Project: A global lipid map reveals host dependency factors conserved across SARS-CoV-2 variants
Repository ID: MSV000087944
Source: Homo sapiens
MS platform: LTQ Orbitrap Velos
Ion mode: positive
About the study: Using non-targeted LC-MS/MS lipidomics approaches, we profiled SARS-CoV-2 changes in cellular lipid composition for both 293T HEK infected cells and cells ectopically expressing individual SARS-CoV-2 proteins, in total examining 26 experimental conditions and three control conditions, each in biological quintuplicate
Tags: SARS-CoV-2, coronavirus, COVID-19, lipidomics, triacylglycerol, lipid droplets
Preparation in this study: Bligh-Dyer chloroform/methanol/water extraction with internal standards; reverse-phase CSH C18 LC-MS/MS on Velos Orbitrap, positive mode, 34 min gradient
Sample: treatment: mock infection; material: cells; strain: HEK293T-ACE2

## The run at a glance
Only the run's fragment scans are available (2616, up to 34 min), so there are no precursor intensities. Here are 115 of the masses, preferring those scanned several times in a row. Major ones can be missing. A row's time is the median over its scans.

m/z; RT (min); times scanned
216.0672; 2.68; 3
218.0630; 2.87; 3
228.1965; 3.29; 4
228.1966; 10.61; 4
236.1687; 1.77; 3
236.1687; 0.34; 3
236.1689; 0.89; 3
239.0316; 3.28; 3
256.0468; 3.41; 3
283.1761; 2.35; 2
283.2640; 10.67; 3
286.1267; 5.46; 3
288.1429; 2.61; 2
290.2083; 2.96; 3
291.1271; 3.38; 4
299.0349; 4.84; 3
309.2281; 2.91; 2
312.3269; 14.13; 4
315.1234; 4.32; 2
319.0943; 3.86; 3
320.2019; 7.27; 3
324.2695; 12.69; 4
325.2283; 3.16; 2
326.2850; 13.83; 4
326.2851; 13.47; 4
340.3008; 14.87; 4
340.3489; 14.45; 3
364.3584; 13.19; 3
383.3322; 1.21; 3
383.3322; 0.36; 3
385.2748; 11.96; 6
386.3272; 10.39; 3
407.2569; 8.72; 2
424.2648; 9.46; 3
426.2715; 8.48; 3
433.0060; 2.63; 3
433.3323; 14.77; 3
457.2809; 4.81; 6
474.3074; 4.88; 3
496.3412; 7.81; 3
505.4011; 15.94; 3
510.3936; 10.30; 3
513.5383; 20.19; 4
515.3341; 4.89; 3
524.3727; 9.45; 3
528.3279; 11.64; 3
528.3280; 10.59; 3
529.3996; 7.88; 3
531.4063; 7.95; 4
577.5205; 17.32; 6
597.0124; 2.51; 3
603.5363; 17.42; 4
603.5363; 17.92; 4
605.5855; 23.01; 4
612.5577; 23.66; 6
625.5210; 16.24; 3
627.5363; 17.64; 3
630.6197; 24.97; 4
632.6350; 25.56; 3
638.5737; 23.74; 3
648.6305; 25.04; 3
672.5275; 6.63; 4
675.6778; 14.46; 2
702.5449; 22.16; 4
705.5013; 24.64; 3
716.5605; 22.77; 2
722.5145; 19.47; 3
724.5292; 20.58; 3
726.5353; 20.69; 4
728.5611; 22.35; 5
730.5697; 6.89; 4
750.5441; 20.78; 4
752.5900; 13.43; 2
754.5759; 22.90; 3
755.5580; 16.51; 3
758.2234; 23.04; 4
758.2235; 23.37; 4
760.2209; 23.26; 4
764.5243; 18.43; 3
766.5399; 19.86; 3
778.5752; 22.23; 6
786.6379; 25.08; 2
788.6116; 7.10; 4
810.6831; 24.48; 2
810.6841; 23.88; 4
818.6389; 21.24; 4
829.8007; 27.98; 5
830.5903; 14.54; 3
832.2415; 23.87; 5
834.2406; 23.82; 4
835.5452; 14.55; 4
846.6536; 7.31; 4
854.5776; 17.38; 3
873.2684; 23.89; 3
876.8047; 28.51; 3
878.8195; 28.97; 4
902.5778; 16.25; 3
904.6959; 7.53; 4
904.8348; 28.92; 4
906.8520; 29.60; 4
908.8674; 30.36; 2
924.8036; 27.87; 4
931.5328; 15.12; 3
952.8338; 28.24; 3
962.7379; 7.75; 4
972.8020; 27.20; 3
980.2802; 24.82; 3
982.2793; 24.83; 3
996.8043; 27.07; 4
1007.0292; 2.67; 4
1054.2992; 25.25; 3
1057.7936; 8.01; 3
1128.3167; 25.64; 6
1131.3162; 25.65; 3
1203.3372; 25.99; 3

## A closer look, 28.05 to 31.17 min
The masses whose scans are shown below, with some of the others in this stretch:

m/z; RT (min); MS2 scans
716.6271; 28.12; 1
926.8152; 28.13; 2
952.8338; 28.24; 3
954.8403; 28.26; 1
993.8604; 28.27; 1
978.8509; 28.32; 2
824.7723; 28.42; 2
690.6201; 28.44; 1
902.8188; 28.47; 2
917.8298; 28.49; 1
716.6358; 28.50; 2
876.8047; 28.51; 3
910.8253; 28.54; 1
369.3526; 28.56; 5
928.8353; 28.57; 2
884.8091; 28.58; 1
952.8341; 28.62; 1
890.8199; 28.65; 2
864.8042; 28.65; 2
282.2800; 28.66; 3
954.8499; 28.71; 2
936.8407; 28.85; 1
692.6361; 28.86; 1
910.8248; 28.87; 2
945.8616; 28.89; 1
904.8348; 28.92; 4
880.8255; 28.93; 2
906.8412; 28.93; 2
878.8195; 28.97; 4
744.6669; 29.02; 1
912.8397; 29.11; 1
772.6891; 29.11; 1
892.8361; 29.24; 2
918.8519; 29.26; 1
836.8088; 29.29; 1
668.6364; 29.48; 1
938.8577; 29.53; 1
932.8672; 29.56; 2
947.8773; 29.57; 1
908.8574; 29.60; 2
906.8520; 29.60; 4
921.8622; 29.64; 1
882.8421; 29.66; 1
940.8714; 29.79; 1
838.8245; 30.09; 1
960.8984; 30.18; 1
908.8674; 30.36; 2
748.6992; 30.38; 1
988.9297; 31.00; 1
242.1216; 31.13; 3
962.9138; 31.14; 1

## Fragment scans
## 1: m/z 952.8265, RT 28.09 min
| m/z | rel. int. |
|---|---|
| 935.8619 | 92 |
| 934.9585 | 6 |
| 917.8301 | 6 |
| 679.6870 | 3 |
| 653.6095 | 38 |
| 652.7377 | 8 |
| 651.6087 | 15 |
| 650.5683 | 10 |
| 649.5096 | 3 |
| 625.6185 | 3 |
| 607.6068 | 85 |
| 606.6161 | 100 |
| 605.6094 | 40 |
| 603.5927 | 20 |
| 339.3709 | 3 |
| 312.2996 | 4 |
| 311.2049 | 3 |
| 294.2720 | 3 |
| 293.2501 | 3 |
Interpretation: Ion formula probably C61H108NO6+. The selected precursor is its M+2 isotope peak.

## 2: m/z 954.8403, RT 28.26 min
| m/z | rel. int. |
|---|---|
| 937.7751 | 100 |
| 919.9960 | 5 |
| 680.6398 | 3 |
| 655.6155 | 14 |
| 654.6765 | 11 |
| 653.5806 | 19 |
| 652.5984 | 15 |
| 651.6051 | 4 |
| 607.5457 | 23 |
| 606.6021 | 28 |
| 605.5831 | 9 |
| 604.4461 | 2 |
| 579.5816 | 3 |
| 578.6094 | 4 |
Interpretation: Ion formula C61H110NO6+; adduct and structure open. The selected precursor is its M+2 isotope peak.

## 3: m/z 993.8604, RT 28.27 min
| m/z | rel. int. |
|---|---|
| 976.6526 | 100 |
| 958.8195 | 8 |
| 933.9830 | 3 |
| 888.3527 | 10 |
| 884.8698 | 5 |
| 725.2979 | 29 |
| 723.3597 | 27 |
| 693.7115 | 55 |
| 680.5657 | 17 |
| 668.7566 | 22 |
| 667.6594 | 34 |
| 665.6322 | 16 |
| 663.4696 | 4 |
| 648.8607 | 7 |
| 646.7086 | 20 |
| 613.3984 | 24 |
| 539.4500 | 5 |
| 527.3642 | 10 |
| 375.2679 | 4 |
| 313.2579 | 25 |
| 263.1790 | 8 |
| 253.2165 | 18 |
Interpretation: Ion formula C63H113N2O6+; adduct and structure open. Another ion of the same compound would help confirm this.

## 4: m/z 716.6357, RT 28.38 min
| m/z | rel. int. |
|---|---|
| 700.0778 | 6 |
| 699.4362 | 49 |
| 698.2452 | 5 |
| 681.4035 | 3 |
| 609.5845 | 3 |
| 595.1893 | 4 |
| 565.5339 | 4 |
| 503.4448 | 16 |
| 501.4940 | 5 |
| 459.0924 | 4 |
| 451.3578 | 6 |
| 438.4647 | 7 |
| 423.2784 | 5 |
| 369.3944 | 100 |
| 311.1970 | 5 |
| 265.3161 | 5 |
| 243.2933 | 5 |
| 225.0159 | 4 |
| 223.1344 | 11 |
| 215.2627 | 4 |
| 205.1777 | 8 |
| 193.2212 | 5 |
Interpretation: Ion formula probably C49H82NO2+. A better scan would help confirm this.

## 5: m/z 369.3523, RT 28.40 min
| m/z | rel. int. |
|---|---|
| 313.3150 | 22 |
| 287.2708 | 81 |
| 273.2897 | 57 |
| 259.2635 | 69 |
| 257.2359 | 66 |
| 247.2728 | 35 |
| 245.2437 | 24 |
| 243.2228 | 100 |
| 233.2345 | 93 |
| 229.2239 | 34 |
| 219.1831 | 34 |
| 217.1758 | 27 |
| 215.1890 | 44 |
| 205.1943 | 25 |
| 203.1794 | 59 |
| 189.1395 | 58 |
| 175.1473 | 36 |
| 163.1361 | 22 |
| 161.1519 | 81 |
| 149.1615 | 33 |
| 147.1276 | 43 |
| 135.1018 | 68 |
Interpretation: Ion formula C27H45+; adduct and structure open. A better scan would help confirm this. Some main peaks are unassigned, so the spectrum may be mixed.

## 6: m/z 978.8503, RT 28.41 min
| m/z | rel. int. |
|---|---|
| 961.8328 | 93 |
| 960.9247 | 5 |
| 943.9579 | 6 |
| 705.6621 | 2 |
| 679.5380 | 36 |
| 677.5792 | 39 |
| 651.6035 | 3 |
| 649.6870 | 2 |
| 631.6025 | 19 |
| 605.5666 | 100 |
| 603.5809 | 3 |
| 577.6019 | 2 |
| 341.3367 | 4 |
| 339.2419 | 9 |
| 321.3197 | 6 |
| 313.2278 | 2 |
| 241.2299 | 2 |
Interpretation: Ion formula C63H112NO6+; adduct and structure open. Confidence 0.93. Likely class: Glycerolipids.
Peak formulas, by exact mass: 605.5666: C43H73O+; 631.6025: C42H79O3+; 677.5792: C45H75NO3+•

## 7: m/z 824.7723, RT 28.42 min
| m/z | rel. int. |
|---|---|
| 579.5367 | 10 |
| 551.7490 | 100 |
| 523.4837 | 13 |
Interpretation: Ion formula probably C51H102NO6+.

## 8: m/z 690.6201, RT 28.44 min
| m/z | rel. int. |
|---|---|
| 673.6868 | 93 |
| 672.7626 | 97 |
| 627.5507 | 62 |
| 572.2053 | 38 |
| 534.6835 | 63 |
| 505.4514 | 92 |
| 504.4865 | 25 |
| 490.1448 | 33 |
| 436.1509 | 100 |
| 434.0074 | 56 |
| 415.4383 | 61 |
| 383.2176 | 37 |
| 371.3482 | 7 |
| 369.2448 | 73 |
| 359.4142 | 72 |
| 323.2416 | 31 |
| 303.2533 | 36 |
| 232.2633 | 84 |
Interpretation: Ion formula probably C47H80NO2+. A better scan would help confirm this.

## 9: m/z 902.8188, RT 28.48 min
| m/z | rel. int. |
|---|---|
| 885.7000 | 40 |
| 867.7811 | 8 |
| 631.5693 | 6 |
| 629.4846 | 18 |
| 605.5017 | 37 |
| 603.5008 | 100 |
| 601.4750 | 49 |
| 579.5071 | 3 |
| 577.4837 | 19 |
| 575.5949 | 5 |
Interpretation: Ion formula C57H108NO6+; adduct and structure open. Confidence 0.98. Likely class: Glycerolipids. A better scan would help confirm this.
Peak formulas, by exact mass: 577.4837: C36H65O5+; 603.5008: C38H67O5+; 605.5017: C37H67NO5+•; 631.5693: C41H75O4+; 867.7811: C57H103O5+

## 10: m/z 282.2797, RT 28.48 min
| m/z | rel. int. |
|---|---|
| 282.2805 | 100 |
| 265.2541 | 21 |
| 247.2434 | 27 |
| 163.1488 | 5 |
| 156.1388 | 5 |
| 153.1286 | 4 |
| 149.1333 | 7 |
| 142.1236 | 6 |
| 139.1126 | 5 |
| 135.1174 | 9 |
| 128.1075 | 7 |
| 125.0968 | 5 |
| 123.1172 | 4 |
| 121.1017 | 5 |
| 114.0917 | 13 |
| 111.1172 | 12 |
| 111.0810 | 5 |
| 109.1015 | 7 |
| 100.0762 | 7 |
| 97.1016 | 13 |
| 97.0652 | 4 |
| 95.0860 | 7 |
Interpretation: Tentatively the lipid FA 18:1 amide (C18H35NO, [M+H]+). Confidence 0.61.
Peak formulas, by exact mass: 95.0860: C7H11+; 97.0652: C6H9O+; 97.1016: C7H13+; 100.0762: C5H10NO+; 109.1015: C8H13+; 111.0810: C7H11O+; 111.1172: C8H15+; 114.0917: C6H12NO+; 121.1017: C9H13+; 123.1172: C9H15+; 125.0968: C8H13O+; 128.1075: C7H14NO+; 135.1174: C10H15+; 139.1126: C9H15O+; 142.1236: C8H16NO+; 149.1333: C11H17+; 153.1286: C10H17O+; 156.1388: C9H18NO+; 247.2434: C18H31+; 265.2541: C18H33O+; 282.2805: C18H36NO+ (precursor)

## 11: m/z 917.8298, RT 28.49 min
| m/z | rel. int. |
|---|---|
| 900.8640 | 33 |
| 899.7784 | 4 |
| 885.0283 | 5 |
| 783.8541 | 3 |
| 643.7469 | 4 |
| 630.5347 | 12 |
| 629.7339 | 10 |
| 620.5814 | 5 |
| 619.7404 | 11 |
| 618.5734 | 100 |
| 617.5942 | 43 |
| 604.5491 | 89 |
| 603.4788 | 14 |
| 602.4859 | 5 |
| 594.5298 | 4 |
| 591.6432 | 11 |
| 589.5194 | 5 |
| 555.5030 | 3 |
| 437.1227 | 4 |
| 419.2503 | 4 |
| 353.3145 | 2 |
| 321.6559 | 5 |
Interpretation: Ion formula probably C57H109N2O6+. Another ion of the same compound would help confirm this.

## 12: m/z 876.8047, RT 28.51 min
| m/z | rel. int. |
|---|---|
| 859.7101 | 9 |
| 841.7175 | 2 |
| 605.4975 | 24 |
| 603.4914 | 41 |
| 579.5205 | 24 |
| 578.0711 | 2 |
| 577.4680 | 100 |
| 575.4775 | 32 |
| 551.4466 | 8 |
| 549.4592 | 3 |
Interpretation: Ion formula probably C55H106NO6+.

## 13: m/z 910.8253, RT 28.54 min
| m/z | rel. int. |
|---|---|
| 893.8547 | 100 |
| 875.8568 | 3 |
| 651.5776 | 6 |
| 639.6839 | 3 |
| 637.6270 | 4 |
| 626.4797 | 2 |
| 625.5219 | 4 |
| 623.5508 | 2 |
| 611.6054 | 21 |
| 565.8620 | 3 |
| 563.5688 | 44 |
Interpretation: Ion formula probably C59H108NO5+. Another ion of the same compound would help confirm this. Some main peaks are unassigned, so the spectrum may be mixed.

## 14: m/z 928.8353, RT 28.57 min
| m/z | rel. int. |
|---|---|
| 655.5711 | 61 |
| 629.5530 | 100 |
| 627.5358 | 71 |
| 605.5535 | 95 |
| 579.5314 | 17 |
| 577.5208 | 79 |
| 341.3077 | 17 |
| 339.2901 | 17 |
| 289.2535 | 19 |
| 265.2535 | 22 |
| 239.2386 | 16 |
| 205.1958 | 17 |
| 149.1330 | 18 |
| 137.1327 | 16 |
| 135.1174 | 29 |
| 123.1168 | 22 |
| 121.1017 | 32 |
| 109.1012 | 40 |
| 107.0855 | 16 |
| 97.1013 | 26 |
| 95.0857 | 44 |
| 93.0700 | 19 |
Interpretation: Lipid: TG 56:4 (C59H106O6, [M+NH4]+). Only the total of carbons and double bonds is known.
Peak formulas, by exact mass: 93.0700: C7H9+; 95.0857: C7H11+; 97.1013: C7H13+; 107.0855: C8H11+; 109.1012: C8H13+; 121.1017: C9H13+; 123.1168: C9H15+; 135.1174: C10H15+; 137.1327: C10H17+; 149.1330: C11H17+; 205.1958: C15H25+; 239.2386: C16H31O+; 265.2535: C18H33O+; 289.2535: C20H33O+; 339.2901: C21H39O3+; 341.3077: C24H39N+•; 577.5208: C37H69O4+; 605.5535: C39H73O4+; 627.5358: C41H71O4+; 629.5530: C41H73O4+

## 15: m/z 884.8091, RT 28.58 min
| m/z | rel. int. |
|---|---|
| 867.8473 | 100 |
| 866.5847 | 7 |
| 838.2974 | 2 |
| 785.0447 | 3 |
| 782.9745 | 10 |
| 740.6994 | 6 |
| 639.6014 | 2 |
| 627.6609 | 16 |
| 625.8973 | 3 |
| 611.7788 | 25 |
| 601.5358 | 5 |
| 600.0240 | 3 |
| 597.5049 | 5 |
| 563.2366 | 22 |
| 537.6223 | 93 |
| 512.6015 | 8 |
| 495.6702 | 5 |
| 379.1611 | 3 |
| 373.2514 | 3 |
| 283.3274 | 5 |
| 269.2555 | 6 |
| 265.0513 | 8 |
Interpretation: Ion formula probably C57H106NO5+. A better scan would help confirm this. Some main peaks are unassigned, so the spectrum may be mixed.

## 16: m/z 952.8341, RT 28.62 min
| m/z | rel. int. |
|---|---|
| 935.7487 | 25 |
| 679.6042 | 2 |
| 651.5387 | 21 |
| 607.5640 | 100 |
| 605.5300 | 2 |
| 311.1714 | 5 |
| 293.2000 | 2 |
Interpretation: [M+NH4]+ of TG 58:6, C61H106O6 (rule-based lipid annotation).
Peak formulas, by exact mass: 651.5387: C43H71O4+

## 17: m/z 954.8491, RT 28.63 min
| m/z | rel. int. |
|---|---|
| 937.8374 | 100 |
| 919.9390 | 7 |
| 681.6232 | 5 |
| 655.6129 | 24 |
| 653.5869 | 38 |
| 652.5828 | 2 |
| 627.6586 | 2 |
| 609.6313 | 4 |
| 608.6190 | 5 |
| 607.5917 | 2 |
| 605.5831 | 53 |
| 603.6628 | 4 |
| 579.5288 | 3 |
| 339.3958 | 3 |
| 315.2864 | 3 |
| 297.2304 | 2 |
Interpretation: Ion formula probably C61H112NO6+. A better scan would help confirm this.

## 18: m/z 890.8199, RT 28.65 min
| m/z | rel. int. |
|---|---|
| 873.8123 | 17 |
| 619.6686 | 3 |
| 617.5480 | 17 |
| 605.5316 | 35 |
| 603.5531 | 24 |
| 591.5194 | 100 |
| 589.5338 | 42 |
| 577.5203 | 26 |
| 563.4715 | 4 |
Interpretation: Ion formula C56H108NO6+; adduct and structure open.

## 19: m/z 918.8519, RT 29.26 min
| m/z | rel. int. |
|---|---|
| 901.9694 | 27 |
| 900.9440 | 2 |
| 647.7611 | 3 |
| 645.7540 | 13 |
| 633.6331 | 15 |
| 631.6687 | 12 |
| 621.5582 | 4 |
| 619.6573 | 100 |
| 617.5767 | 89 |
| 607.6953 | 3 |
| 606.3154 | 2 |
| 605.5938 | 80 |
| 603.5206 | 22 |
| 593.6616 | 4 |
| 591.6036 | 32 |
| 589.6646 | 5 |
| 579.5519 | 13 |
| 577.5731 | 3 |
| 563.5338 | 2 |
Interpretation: Ion formula probably C58H112NO6+.

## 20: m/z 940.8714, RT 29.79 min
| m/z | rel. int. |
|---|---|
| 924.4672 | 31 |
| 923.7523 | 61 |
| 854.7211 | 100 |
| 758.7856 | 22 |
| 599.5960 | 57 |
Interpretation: Ion formula probably C61H114NO5+.

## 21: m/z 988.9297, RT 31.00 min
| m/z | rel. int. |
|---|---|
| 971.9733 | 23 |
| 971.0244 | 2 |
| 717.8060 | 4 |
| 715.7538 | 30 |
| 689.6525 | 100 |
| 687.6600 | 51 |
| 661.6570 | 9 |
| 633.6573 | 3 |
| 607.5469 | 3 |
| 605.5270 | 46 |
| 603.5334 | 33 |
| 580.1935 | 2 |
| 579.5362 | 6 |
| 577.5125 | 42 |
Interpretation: Ion formula C63H122NO6+; adduct and structure open.

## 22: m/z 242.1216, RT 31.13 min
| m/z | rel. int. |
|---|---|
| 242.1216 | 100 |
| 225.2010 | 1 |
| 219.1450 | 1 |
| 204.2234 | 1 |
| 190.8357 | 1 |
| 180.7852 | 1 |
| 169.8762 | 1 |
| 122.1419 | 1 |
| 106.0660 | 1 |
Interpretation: Ion formula probably C12H20NO2S+.

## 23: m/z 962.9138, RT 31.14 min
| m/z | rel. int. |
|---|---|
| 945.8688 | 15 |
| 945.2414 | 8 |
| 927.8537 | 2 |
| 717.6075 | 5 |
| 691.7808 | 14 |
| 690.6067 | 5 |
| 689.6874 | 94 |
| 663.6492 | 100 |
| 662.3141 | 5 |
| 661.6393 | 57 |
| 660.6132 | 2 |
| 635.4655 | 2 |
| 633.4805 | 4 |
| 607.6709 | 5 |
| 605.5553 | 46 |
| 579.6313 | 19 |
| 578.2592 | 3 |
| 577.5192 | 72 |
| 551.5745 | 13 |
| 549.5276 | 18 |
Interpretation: Ion formula C61H120NO6+; adduct and structure open.

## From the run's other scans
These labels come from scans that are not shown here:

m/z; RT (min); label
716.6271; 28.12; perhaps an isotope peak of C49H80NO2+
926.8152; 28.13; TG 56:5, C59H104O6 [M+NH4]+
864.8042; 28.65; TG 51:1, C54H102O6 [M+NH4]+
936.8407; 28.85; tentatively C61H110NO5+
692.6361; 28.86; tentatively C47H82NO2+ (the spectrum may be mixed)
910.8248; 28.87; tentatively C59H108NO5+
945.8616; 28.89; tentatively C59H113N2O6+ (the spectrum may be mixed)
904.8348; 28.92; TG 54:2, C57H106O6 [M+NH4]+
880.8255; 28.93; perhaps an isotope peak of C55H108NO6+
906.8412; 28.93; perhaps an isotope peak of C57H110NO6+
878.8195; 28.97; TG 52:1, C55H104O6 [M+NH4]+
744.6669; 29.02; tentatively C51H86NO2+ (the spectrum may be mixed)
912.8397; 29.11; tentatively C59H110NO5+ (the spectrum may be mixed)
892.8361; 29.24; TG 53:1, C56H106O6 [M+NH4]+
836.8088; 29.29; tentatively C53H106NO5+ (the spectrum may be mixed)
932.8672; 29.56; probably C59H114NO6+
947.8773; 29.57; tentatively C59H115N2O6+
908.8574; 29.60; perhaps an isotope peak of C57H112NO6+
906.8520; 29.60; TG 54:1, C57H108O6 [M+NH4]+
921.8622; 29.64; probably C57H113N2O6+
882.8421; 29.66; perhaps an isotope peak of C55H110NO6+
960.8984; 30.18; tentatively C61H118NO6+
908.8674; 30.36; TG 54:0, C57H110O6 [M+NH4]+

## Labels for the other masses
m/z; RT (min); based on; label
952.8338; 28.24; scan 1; perhaps an isotope peak of C61H108NO6+
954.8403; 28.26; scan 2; perhaps an isotope peak of C61H110NO6+
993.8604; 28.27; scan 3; probably C63H113N2O6+
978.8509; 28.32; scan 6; C63H112NO6+
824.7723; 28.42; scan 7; tentatively C51H102NO6+
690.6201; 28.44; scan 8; tentatively C47H80NO2+
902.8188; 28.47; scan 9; probably C57H108NO6+
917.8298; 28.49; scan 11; tentatively C57H109N2O6+
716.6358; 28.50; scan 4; tentatively C49H82NO2+
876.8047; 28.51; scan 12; tentatively C55H106NO6+
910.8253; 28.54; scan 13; tentatively C59H108NO5+ (the spectrum may be mixed)
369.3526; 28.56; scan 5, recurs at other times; probably C27H45+ (the spectrum may be mixed) (perhaps background, or a peak's tail)
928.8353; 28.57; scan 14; TG 56:4, C59H106O6 [M+NH4]+
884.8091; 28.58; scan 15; tentatively C57H106NO5+ (the spectrum may be mixed)
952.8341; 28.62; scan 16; TG 58:6, C61H106O6 [M+NH4]+
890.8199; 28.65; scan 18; probably C56H108NO6+
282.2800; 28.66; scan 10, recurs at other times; tentatively FA 18:1 amide, C18H35NO [M+H]+, usually a lab contaminant (perhaps background, or a peak's tail)
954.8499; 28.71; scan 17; tentatively C61H112NO6+
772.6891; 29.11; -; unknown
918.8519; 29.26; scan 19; tentatively C58H112NO6+
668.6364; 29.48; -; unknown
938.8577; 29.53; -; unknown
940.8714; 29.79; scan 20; tentatively C61H114NO5+
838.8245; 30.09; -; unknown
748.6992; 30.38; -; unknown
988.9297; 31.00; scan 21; probably C63H122NO6+
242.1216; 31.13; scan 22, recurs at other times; tentatively C12H20NO2S+ (perhaps background, or a peak's tail)
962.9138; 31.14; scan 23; probably C61H120NO6+